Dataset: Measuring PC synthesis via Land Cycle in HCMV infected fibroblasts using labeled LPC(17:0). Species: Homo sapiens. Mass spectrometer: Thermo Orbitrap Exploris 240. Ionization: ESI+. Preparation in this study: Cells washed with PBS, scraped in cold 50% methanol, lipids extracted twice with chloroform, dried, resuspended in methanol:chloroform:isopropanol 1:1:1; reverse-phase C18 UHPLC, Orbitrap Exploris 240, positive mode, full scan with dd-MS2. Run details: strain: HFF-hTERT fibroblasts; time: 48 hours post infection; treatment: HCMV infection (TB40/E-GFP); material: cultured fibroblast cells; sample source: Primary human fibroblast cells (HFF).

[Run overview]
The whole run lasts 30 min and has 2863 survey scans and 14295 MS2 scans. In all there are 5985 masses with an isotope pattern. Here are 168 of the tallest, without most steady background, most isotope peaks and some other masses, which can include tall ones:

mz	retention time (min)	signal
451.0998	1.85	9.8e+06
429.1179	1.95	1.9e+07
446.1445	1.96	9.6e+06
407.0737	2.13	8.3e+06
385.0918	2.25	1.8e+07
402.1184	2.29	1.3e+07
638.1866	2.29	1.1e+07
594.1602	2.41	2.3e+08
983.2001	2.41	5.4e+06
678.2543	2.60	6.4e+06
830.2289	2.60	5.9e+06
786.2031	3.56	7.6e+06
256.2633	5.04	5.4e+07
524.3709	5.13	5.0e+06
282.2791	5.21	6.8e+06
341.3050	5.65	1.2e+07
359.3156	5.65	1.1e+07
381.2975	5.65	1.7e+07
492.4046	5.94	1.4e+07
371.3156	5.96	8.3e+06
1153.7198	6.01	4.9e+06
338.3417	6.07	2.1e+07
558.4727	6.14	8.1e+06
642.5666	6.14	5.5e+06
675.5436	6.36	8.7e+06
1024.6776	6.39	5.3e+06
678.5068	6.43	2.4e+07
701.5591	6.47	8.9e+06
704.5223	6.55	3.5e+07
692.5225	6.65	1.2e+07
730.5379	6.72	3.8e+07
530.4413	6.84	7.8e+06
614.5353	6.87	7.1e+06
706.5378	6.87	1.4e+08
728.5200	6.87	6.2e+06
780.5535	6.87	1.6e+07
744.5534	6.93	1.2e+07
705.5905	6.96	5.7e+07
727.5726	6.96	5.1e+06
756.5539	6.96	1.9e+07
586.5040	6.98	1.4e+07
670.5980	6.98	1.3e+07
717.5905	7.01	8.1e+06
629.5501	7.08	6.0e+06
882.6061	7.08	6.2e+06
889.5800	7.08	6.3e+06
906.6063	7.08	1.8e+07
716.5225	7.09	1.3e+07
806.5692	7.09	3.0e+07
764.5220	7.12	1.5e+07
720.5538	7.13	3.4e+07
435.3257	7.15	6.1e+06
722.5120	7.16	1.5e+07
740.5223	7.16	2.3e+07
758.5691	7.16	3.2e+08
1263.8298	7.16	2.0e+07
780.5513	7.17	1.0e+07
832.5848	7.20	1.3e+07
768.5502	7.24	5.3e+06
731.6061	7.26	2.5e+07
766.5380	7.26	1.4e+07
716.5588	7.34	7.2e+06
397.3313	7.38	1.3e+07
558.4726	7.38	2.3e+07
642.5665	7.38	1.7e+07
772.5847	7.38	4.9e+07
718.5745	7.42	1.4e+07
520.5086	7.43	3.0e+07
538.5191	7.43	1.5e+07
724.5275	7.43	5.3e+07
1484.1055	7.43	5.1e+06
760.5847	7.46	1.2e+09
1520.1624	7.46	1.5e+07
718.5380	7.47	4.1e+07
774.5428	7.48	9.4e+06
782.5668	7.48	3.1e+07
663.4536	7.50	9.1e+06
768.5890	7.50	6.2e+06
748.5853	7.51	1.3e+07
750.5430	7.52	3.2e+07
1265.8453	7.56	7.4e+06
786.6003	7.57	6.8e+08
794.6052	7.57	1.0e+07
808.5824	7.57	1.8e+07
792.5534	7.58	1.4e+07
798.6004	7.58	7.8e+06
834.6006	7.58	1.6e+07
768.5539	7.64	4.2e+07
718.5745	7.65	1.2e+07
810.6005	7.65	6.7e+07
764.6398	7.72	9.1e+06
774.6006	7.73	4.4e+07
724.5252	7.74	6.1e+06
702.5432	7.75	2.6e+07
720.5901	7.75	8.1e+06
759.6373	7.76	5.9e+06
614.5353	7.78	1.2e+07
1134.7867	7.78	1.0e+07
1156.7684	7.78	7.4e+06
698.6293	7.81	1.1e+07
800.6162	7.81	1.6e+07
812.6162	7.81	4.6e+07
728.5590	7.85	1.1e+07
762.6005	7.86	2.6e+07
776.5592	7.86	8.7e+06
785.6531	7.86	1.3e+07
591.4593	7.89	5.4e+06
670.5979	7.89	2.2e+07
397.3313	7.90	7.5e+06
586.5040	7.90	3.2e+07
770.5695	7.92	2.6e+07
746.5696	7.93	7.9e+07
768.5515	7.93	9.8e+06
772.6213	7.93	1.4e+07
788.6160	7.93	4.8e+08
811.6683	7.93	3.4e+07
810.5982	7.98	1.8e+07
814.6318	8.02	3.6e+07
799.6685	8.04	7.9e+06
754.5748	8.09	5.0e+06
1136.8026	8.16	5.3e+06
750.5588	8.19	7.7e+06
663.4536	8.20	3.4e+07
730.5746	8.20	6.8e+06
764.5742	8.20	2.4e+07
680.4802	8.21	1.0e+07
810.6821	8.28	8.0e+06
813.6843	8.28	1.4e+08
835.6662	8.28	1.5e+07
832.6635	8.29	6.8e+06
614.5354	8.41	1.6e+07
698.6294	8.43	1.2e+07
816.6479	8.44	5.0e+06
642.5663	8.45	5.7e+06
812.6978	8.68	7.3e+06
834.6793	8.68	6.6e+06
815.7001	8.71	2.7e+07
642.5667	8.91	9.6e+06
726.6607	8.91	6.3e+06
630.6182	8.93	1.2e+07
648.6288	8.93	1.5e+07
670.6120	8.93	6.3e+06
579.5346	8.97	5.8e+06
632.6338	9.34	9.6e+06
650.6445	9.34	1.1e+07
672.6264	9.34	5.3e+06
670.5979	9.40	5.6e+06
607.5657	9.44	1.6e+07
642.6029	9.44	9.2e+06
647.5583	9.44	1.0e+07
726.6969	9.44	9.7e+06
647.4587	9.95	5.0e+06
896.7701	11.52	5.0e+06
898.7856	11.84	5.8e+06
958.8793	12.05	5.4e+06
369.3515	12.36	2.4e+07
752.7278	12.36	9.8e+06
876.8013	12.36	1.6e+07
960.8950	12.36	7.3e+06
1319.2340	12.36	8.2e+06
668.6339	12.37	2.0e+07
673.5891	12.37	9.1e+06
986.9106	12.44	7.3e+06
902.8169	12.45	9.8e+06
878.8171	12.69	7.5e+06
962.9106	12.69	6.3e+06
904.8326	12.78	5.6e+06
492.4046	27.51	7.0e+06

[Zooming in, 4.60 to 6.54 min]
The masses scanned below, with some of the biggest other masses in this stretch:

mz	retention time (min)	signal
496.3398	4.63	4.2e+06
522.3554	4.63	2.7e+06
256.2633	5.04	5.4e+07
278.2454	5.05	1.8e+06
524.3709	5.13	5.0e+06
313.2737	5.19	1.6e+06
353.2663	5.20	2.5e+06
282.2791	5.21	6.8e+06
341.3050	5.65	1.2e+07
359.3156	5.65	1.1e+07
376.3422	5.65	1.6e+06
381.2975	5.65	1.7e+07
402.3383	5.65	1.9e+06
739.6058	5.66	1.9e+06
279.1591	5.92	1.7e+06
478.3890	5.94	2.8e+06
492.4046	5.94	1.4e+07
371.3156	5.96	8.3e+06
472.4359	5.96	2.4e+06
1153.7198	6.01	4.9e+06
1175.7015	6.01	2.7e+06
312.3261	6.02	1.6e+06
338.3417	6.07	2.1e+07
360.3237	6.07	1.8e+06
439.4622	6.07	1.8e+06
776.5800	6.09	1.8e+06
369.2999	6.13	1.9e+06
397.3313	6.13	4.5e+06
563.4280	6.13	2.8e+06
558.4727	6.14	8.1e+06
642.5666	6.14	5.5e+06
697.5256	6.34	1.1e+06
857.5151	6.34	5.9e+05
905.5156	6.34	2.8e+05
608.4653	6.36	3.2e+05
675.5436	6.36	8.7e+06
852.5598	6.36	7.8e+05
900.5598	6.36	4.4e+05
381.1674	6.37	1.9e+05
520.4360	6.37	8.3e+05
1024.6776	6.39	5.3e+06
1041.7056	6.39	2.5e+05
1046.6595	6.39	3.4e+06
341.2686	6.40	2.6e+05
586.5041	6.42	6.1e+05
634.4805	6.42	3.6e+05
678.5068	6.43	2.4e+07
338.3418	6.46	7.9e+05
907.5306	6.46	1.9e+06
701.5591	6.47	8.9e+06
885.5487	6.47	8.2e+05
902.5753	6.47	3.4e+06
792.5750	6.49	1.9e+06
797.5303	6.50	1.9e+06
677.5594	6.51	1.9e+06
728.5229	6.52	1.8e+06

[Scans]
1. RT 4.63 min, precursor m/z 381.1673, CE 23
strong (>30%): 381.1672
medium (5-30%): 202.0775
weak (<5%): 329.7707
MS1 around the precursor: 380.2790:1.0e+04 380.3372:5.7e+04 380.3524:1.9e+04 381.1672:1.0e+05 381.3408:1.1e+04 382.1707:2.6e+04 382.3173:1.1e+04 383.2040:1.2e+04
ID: Tentative composition C21H26NaO5+. This ion alone may not settle the call.
Peaks:
m/z 381.1672 precursor
m/z 202.0775 C16H10+•

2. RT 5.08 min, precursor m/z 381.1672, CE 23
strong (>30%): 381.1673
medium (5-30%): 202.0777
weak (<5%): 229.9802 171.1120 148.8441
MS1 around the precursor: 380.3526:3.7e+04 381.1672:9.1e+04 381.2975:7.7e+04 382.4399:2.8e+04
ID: Tentative composition C21H26NaO5+. This ion alone may not settle the call.
Peaks:
m/z 381.1673 precursor
m/z 202.0777 C16H10+•

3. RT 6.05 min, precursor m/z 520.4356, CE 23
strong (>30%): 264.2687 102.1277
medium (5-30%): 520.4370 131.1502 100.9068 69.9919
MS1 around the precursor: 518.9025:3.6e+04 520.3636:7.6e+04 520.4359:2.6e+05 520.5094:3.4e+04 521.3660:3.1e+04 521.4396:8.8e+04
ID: Tentative composition C32H58NO4+. A better scan would help confirm this.
Peaks:
m/z 520.4370 precursor
m/z 264.2687 C18H34N+
m/z 102.1277 C6H16N+
m/z 69.9919 C2NO2+
Possible structures for C32H57NO4 [M+H]+ (probability):
12% CCCCCCCCCCCCCCC(O)C(O)C(CO)NC(=O)CCCCCCCc1ccccc1 (in silico)
88% none of these

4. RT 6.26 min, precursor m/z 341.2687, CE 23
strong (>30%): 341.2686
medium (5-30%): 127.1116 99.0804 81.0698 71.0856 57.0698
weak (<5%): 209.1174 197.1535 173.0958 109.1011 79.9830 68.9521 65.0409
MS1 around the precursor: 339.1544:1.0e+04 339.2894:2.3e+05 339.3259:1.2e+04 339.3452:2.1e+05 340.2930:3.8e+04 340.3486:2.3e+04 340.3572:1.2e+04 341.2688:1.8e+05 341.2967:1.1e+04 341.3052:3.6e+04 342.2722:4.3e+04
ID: Ion formula C20H37O4+; adduct and structure open.
Peaks:
m/z 341.2686 precursor
m/z 197.1535 C12H21O2+
m/z 173.0958 C12H13O+
m/z 127.1116 C8H15O+
m/z 109.1011 C8H13+
m/z 99.0804 C6H11O+
m/z 81.0698 C6H9+
m/z 71.0856 C5H11+
m/z 57.0698 C4H9+

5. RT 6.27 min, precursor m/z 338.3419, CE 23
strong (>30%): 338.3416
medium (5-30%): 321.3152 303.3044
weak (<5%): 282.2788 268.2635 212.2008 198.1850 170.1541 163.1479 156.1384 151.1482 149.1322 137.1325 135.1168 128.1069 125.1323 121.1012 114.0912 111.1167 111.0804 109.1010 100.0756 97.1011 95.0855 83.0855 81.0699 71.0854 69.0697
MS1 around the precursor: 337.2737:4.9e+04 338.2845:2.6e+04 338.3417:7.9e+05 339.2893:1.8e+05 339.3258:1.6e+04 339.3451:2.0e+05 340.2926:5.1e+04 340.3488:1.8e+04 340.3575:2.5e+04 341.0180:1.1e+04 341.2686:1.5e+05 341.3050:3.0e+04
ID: C22H44NO+; most likely C22H43NO as [M+H]+. No structure assigned. Likely class: Fatty Acyls.
Peaks:
m/z 338.3416 precursor
m/z 321.3152 C22H41O+
m/z 303.3044 C22H39+
m/z 282.2788 C18H36NO+
m/z 268.2635 C17H34NO+
m/z 212.2008 C13H26NO+
m/z 198.1850 C12H24NO+
m/z 170.1541 C10H20NO+
m/z 163.1479 C12H19+
m/z 156.1384 C9H18NO+
m/z 151.1482 C11H19+
m/z 149.1322 C11H17+
m/z 137.1325 C10H17+
m/z 135.1168 C10H15+
m/z 128.1069 C7H14NO+
m/z 125.1323 C9H17+
m/z 121.1012 C9H13+
m/z 114.0912 C6H12NO+
m/z 111.1167 C8H15+
m/z 111.0804 C7H11O+
m/z 109.1010 C8H13+
m/z 100.0756 C5H10NO+
m/z 97.1011 C7H13+
m/z 95.0855 C7H11+
m/z 83.0855 C6H11+
m/z 81.0699 C6H9+
m/z 71.0854 C5H11+
m/z 69.0697 C5H9+

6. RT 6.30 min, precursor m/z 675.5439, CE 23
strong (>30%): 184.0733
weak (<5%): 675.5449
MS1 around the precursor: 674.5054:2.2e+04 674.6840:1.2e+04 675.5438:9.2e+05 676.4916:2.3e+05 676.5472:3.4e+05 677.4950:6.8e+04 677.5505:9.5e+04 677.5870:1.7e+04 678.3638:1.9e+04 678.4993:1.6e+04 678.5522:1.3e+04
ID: C37H76N2O6P+; most likely C37H75N2O6P as [M+H]+. No structure assigned. Likely class: Sphingolipids.
Peaks:
m/z 675.5449 precursor
m/z 184.0733 C5H15NO4P+

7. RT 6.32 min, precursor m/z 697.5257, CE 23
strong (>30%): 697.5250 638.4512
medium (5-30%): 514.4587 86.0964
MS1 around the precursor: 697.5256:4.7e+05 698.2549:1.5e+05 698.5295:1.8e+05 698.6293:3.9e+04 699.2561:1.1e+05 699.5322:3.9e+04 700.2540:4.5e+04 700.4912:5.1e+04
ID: Elutes with scan 6, and together they fit one molecule, C37H75N2O6P, as [M+H]+ there and [M+Na]+ here. So this ion is probably C37H75N2NaO6P+.
Peaks:
m/z 697.5250 precursor
m/z 638.4512 C34H66NNaO6P+
m/z 514.4587 C32H61NNaO2+
m/z 86.0964 C5H12N+

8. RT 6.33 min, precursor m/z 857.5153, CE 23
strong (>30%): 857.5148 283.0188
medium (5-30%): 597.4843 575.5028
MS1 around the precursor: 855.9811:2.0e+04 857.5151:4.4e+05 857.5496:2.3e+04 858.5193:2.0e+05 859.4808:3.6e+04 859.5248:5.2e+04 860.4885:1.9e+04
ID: C43H79NaO13P+; most likely C43H79O13P as [M+Na]+. No structure assigned. Likely class: Glycerophospholipids.
Peaks:
m/z 857.5148 precursor
m/z 575.5028 C37H67O4+
m/z 283.0188 C6H13NaO9P+

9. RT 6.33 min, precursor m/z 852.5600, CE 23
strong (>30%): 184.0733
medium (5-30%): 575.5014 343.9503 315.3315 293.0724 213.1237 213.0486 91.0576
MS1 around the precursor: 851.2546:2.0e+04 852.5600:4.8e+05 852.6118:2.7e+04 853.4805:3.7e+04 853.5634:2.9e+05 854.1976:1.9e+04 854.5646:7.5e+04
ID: Comes out with scan 8, and the two masses fit one molecule, C43H79O13P, as [M+Na]+ there and [M+NH4]+ here. The ion is then C43H83NO13P+.
Peaks:
m/z 575.5014 C37H67O4+
m/z 184.0733 C5H15NO4P+

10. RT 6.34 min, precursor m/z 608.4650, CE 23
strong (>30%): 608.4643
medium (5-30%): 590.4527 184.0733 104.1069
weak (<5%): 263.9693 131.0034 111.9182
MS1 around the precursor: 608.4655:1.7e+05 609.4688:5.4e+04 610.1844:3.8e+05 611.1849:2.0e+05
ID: Fragments are those of a lysophosphatidylcholine. Mass fits LPC 24:0, C32H66NO7P, as [M+H]+. Branching and the place of the chain on the backbone are not determined.
Peaks:
m/z 608.4643 precursor
m/z 590.4527 C32H65NO6P+
m/z 184.0733 C5H15NO4P+
m/z 104.1069 C5H14NO+

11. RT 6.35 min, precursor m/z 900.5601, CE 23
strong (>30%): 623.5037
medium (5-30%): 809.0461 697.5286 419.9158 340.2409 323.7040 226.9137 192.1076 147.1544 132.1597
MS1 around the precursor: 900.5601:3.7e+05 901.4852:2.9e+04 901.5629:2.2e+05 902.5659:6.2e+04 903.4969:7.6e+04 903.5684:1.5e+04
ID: [M+NH4]+ of PI 38:6, C47H79O13P (rule-based lipid annotation). Sum composition; the individual chains are not resolved.
Peaks:
m/z 697.5286 C43H71NO6+•
m/z 623.5037 C41H67O4+

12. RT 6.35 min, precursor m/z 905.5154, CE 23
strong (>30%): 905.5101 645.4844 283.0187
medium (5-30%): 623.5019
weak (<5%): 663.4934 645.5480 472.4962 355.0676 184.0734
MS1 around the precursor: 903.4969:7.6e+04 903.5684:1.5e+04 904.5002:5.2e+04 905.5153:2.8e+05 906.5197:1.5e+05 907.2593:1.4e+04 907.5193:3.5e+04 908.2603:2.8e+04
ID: Comes out with scan 11, and together they fit one molecule, C47H79O13P, as [M+NH4]+ there and [M+Na]+ here. [M+Na]+ of PI 38:6, C47H79O13P.
Peaks:
m/z 905.5101 precursor
m/z 283.0187 C6H13NaO9P+

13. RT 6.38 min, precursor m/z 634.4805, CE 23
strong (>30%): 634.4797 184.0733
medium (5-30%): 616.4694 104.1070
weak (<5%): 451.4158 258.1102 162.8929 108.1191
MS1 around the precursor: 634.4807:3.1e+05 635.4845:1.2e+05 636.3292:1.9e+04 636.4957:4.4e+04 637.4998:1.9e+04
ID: C34H69NO7P+; most likely C34H68NO7P as [M+H]+. No structure assigned. Likely class: Glycerophospholipids.
Peaks:
m/z 634.4797 precursor
m/z 616.4694 C34H67NO6P+
m/z 258.1102 C8H21NO6P+
m/z 184.0733 C5H15NO4P+
m/z 104.1070 C5H14NO+

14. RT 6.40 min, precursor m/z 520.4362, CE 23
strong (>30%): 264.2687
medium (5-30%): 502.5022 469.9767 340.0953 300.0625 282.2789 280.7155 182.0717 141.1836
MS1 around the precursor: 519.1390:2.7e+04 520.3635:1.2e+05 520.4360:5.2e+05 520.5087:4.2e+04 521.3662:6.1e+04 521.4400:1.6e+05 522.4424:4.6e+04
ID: Ion formula C32H58NO4+; adduct and structure open.
Peaks:
m/z 282.2789 C18H36NO+
m/z 264.2687 C18H34N+

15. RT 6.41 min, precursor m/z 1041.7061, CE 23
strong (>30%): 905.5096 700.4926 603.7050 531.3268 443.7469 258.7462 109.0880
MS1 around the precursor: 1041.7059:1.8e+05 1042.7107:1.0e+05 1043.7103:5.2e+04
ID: Ion formula C52H101N2O18+; adduct and structure open. This ion alone may not settle the call.

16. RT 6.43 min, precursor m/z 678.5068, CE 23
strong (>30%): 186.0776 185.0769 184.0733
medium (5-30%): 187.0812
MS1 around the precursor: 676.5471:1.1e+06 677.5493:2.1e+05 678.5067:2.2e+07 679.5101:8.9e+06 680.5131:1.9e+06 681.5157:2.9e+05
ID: Level 3: PC 28:0 | C36H72NO8P | [M+H]+. Only the total of carbons and double bonds is known.
Peaks:
m/z 184.0733 C5H15NO4P+

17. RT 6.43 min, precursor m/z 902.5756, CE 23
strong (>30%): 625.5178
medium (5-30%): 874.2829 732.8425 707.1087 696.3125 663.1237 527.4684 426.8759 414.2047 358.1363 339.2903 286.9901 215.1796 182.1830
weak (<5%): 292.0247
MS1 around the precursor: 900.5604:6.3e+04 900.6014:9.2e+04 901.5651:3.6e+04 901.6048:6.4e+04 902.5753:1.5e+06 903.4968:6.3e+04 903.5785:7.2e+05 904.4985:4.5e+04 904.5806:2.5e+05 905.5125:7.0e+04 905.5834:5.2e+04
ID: Level 3: PI 38:5 | C47H81O13P | [M+NH4]+.
Peaks:
m/z 414.2047 C20H33NO6P+
m/z 215.1796 C16H23+

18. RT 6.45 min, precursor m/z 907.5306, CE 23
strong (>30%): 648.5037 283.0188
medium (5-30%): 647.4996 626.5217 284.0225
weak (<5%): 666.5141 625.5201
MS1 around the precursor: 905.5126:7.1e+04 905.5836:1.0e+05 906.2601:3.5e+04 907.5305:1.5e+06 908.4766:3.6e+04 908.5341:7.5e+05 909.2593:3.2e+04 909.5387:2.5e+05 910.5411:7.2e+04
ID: Appears at about the same time as scan 17, and the two masses fit one molecule, C47H81O13P, as [M+NH4]+ there and [M+Na]+ here. [M+Na]+ of PI 38:5, C47H81O13P.
Peaks:
m/z 625.5201 C41H69O4+
m/z 283.0188 C6H13NaO9P+

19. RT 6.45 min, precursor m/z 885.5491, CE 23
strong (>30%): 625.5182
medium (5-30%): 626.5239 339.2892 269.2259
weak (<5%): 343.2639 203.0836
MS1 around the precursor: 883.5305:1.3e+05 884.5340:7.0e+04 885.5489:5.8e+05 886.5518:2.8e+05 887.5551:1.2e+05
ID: Comes out with scan 17, and together they fit one molecule, C47H81O13P, as [M+NH4]+ there and [M+H]+ here. So this ion is probably C47H82O13P+.
Peaks:
m/z 625.5182 C41H69O4+
m/z 339.2892 C21H39O3+
m/z 269.2259 C20H29+
m/z 203.0836 C9H16O3P+

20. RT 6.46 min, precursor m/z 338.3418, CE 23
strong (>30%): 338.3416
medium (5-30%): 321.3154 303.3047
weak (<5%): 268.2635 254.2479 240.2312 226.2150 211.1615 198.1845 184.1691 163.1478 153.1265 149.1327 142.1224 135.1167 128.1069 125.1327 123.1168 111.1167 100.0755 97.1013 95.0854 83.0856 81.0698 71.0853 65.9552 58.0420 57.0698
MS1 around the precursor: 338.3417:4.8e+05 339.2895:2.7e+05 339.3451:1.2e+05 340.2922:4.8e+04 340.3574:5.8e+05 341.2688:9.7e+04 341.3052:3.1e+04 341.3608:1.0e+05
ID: C22H44NO+; most likely C22H43NO as [M+H]+. No structure assigned.
Peaks:
m/z 338.3416 precursor
m/z 321.3154 C22H41O+
m/z 303.3047 C22H39+
m/z 268.2635 C17H34NO+
m/z 254.2479 C16H32NO+
m/z 240.2312 C15H30NO+
m/z 198.1845 C12H24NO+
m/z 184.1691 C11H22NO+
m/z 163.1478 C12H19+
m/z 153.1265 C10H17O+
m/z 149.1327 C11H17+
m/z 142.1224 C8H16NO+
m/z 135.1167 C10H15+
m/z 128.1069 C7H14NO+
m/z 125.1327 C9H17+
m/z 123.1168 C9H15+
m/z 111.1167 C8H15+
m/z 100.0755 C5H10NO+
m/z 97.1013 C7H13+
m/z 95.0854 C7H11+
m/z 83.0856 C6H11+
m/z 81.0698 C6H9+
m/z 71.0853 C5H11+
m/z 57.0698 C4H9+

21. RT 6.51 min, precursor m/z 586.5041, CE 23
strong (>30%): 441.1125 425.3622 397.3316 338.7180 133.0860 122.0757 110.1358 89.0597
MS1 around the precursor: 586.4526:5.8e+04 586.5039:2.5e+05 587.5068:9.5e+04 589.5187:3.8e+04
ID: Tentative composition C34H68NO6+.
Peaks:
m/z 425.3622 C26H49O4+
m/z 397.3316 C24H45O4+

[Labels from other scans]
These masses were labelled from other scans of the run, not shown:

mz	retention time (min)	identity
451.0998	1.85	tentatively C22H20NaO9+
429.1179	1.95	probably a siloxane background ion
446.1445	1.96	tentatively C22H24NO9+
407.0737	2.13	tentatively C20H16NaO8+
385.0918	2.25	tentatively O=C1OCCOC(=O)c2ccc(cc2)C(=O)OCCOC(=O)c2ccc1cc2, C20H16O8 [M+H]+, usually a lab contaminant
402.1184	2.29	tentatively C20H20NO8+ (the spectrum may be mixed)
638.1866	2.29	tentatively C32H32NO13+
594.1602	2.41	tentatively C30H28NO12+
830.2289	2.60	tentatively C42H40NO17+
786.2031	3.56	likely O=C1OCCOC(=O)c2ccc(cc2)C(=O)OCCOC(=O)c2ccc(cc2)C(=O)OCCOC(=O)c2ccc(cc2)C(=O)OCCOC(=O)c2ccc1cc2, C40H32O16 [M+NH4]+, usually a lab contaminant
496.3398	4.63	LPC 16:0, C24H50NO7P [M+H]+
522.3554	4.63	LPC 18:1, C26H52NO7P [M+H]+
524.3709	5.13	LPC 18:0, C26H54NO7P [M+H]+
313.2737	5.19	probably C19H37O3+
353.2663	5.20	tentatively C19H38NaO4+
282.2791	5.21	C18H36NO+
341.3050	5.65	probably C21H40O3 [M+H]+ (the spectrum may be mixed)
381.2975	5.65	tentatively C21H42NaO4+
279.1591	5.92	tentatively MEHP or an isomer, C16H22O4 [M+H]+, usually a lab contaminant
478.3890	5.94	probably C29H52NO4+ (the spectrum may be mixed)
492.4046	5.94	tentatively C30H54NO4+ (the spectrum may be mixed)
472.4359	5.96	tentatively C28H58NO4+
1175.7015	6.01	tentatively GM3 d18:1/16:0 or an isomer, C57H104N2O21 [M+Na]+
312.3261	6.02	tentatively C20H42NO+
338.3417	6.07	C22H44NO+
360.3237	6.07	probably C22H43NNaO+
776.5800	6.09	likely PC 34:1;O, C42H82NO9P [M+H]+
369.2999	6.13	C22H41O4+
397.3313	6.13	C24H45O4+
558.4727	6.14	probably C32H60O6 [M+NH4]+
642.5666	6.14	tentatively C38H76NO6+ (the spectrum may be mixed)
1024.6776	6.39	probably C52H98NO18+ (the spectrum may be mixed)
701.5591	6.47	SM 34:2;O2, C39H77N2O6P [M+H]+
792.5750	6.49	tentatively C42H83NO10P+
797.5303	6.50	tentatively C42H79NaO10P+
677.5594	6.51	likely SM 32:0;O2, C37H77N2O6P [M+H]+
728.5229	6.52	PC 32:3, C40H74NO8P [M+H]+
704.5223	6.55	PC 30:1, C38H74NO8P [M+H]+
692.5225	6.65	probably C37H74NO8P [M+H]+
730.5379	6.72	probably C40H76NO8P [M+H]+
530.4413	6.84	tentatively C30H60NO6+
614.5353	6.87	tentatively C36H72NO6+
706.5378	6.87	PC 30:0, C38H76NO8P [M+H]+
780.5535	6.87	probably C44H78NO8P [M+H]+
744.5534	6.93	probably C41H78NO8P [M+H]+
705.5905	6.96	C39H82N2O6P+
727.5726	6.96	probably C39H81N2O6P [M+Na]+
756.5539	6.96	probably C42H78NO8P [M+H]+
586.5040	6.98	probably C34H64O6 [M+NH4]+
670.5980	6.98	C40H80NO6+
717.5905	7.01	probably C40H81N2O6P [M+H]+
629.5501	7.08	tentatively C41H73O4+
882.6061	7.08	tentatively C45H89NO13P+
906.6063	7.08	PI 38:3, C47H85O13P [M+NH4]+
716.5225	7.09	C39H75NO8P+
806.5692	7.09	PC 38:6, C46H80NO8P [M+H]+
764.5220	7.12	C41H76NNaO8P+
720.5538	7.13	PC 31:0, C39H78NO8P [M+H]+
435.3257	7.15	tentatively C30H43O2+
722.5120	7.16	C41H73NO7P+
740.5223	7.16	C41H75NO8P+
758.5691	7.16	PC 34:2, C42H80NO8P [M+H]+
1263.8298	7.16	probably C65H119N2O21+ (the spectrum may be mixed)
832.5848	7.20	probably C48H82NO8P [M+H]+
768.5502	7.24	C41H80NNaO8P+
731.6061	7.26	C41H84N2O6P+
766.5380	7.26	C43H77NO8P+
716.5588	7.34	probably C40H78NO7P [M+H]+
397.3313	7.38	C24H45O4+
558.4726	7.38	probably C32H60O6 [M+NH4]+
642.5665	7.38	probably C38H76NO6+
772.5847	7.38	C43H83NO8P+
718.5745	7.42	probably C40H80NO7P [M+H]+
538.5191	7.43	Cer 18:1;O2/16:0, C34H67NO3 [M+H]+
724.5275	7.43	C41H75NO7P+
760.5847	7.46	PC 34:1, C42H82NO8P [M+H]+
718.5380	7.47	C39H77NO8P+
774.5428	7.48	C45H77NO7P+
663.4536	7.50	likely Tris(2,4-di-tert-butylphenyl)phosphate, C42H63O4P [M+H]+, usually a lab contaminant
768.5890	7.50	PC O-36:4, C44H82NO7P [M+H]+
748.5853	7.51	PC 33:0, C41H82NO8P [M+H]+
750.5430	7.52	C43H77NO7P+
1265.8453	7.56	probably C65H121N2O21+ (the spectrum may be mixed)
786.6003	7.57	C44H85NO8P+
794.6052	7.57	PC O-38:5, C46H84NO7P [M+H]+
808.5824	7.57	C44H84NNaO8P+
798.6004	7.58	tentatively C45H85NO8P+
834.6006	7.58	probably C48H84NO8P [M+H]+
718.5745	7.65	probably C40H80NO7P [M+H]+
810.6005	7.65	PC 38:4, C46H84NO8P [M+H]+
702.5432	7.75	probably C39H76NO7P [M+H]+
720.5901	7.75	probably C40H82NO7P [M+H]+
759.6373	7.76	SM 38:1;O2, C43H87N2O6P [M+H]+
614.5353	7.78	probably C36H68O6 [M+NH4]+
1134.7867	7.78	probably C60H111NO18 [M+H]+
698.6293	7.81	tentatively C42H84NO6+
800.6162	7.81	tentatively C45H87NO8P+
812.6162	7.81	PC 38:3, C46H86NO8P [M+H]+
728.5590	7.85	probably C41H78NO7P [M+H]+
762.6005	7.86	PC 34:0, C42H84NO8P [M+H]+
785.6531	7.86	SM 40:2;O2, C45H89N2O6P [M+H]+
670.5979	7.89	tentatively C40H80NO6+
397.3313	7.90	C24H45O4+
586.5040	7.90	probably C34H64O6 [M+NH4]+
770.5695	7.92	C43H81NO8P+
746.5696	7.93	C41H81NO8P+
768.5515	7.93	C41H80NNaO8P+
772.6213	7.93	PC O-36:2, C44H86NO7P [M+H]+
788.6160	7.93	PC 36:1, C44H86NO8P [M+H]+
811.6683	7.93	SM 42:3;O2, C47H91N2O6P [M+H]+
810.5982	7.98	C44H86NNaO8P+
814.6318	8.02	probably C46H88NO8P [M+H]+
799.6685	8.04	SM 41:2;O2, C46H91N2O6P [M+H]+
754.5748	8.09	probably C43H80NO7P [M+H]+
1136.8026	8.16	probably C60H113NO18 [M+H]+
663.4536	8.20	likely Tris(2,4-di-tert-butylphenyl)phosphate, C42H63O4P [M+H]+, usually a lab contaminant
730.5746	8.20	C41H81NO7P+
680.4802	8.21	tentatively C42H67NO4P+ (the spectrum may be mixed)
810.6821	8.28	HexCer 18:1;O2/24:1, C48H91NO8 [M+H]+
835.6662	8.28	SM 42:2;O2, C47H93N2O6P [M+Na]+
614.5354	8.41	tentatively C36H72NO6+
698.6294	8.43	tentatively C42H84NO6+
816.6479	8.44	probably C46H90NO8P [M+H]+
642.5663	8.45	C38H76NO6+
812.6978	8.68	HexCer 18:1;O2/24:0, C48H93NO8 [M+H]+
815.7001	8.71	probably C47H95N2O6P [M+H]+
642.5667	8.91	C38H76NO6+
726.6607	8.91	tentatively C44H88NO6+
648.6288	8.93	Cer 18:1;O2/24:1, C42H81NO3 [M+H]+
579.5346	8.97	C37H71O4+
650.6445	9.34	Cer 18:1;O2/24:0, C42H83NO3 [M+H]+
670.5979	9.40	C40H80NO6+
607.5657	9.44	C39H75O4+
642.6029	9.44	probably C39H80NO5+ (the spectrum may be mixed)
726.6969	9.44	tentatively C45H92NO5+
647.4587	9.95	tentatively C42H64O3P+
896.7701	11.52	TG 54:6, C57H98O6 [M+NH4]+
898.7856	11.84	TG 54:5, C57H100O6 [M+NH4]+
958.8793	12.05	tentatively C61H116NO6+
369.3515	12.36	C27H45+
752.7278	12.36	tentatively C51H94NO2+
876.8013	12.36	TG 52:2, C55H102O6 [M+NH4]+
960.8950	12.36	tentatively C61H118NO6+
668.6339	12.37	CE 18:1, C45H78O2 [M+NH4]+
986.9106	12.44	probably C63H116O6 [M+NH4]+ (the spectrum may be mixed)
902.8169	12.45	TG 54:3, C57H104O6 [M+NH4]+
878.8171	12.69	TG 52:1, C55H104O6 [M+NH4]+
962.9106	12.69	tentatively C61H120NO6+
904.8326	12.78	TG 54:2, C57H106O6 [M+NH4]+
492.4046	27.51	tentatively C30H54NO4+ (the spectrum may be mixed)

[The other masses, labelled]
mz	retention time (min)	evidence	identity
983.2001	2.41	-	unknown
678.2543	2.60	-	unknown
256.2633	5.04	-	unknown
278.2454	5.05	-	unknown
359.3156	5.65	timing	probably [M+H]+ of the molecule that gives 381.2975 (tentatively C21H42O4)
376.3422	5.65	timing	probably [M+NH4]+ of the molecule that gives 381.2975 (tentatively C21H42O4)
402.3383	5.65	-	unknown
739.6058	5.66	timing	probably [2M+Na]+ of the molecule that gives 381.2975 (tentatively C21H42O4)
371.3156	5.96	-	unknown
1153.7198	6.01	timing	probably [M+H]+ of the molecule that gives 1175.7015 (tentatively GM3 d18:1/16:0 or an isomer)
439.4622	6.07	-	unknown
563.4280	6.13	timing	probably [M+Na]+ of the molecule that gives 558.4727 (C32H60O6)
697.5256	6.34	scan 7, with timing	probably [M+Na]+ of the molecule that gives 675.5436 (C37H75N2O6P)
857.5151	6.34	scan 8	probably C43H79O13P [M+Na]+
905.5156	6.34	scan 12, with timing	probably [M+Na]+ of the molecule that gives 900.5598 (PI 38:6)
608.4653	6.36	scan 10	LPC 24:0, C32H66NO7P [M+H]+
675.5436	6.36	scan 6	probably C37H75N2O6P [M+H]+
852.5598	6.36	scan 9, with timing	probably [M+NH4]+ of the molecule that gives 857.5151 (C43H79O13P)
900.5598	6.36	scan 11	PI 38:6, C47H79O13P [M+NH4]+
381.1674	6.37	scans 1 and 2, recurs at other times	tentatively C21H26NaO5+ (perhaps background, or a peak's tail)
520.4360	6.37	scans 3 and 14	tentatively C32H58NO4+
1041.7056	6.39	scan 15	probably C52H101N2O18+
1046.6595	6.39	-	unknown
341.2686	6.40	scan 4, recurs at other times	C20H37O4+ (perhaps background, or a peak's tail)
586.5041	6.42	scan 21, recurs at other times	tentatively C34H68NO6+ (perhaps background, or a peak's tail)
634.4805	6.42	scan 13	probably C34H68NO7P [M+H]+
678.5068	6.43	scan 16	PC 28:0, C36H72NO8P [M+H]+
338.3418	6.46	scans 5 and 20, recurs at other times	probably C22H43NO [M+H]+ (perhaps background, or a peak's tail)
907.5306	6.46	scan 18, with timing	probably [M+Na]+ of the molecule that gives 902.5753 (PI 38:5)
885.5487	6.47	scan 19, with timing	probably [M+H]+ of the molecule that gives 902.5753 (PI 38:5)
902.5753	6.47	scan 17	PI 38:5, C47H81O13P [M+NH4]+
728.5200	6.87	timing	probably [M+Na]+ of the molecule that gives 706.5378 (PC 30:0)
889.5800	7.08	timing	probably [M+H]+ of the molecule that gives 906.6063 (PI 38:3)
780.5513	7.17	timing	probably [M+Na]+ of the molecule that gives 758.5691 (PC 34:2)
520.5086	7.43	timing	probably [M+H-H2O]+ of the molecule that gives 538.5191 (Cer 18:1;O2/16:0)
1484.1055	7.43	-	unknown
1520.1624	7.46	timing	probably [2M+H]+ of the molecule that gives 760.5847 (PC 34:1)
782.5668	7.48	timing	probably [M+Na]+ of the molecule that gives 760.5847 (PC 34:1)
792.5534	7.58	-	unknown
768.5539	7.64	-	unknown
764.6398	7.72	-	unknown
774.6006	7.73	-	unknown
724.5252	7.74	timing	probably [M+Na]+ of the molecule that gives 702.5432 (C39H76NO7P)
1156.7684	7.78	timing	probably [M+Na]+ of the molecule that gives 1134.7867 (C60H111NO18)
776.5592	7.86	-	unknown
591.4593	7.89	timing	probably [M+Na]+ of the molecule that gives 586.5040 (C34H64O6)
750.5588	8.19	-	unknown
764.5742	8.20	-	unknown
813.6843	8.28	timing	probably [M+H]+ of the molecule that gives 835.6662 (SM 42:2;O2)
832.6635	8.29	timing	probably [M+Na]+ of the molecule that gives 810.6821 (HexCer 18:1;O2/24:1)
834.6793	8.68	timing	probably [M+Na]+ of the molecule that gives 812.6978 (HexCer 18:1;O2/24:0)
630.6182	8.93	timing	probably [M+H-H2O]+ of the molecule that gives 648.6288 (Cer 18:1;O2/24:1)
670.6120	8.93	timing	probably [M+Na]+ of the molecule that gives 648.6288 (Cer 18:1;O2/24:1)
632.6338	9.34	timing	probably [M+H-H2O]+ of the molecule that gives 650.6445 (Cer 18:1;O2/24:0)
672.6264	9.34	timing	probably [M+Na]+ of the molecule that gives 650.6445 (Cer 18:1;O2/24:0)
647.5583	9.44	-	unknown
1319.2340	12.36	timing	probably [2M+NH4]+ of the molecule that gives 668.6339 (CE 18:1)
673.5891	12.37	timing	probably [M+Na]+ of the molecule that gives 668.6339 (CE 18:1)

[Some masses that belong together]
- At 5.65 min, 4 masses probably come from one molecule, C21H42O4: 381.2975 [M+Na]+, 359.3156 [M+H]+, 376.3422 [M+NH4]+ and 739.6058 [2M+Na]+.
- At 6.01 min, 2 masses probably come from one molecule, tentatively GM3 d18:1/16:0 or an isomer (C57H104N2O21): 1175.7015 [M+Na]+ and 1153.7198 [M+H]+.
- At 6.14 min, 2 masses probably come from one molecule, C32H60O6: 558.4727 [M+NH4]+ and 563.4280 [M+Na]+.
- At 6.34 min, 2 masses probably come from one molecule, C43H79O13P: 857.5151 [M+Na]+ and 852.5598 [M+NH4]+.
- At 6.36 min, 2 masses probably come from one molecule, PI 38:6 (C47H79O13P): 900.5598 [M+NH4]+ and 905.5156 [M+Na]+.
- At 6.36 min, 2 masses probably come from one molecule, C37H75N2O6P: 675.5436 [M+H]+ and 697.5256 [M+Na]+.
- At 6.47 min, 3 masses probably come from one molecule, PI 38:5 (C47H81O13P): 902.5753 [M+NH4]+, 885.5487 [M+H]+ and 907.5306 [M+Na]+.
- At 6.87 min, 2 masses probably come from one molecule, PC 30:0 (C38H76NO8P): 706.5378 [M+H]+ and 728.5200 [M+Na]+.
- At 7.08 min, 2 masses probably come from one molecule, PI 38:3 (C47H85O13P): 906.6063 [M+NH4]+ and 889.5800 [M+H]+.
- At 7.16 min, 2 masses probably come from one molecule, PC 34:2 (C42H80NO8P): 758.5691 [M+H]+ and 780.5513 [M+Na]+.
- At 7.43 min, 2 masses probably come from one molecule, Cer 18:1;O2/16:0 (C34H67NO3): 538.5191 [M+H]+ and 520.5086 [M+H-H2O]+.
- At 7.46 min, 3 masses probably come from one molecule, PC 34:1 (C42H82NO8P): 760.5847 [M+H]+, 782.5668 [M+Na]+ and 1520.1624 [2M+H]+.
- At 7.75 min, 2 masses probably come from one molecule, C39H76NO7P: 702.5432 [M+H]+ and 724.5252 [M+Na]+.
- At 7.78 min, 2 masses probably come from one molecule, C60H111NO18: 1134.7867 [M+H]+ and 1156.7684 [M+Na]+.
- At 7.90 min, 2 masses probably come from one molecule, C34H64O6: 586.5040 [M+NH4]+ and 591.4593 [M+Na]+.
- At 8.28 min, 2 masses probably come from one molecule, SM 42:2;O2 (C47H93N2O6P): 835.6662 [M+Na]+ and 813.6843 [M+H]+.
- At 8.28 min, 2 masses probably come from one molecule, HexCer 18:1;O2/24:1 (C48H91NO8): 810.6821 [M+H]+ and 832.6635 [M+Na]+.
- At 8.68 min, 2 masses probably come from one molecule, HexCer 18:1;O2/24:0 (C48H93NO8): 812.6978 [M+H]+ and 834.6793 [M+Na]+.
- At 8.93 min, 3 masses probably come from one molecule, Cer 18:1;O2/24:1 (C42H81NO3): 648.6288 [M+H]+, 670.6120 [M+Na]+ and 630.6182 [M+H-H2O]+.
- At 9.34 min, 3 masses probably come from one molecule, Cer 18:1;O2/24:0 (C42H83NO3): 650.6445 [M+H]+, 672.6264 [M+Na]+ and 632.6338 [M+H-H2O]+.
- At 12.37 min, 3 masses probably come from one molecule, CE 18:1 (C45H78O2): 668.6339 [M+NH4]+, 673.5891 [M+Na]+ and 1319.2340 [2M+NH4]+.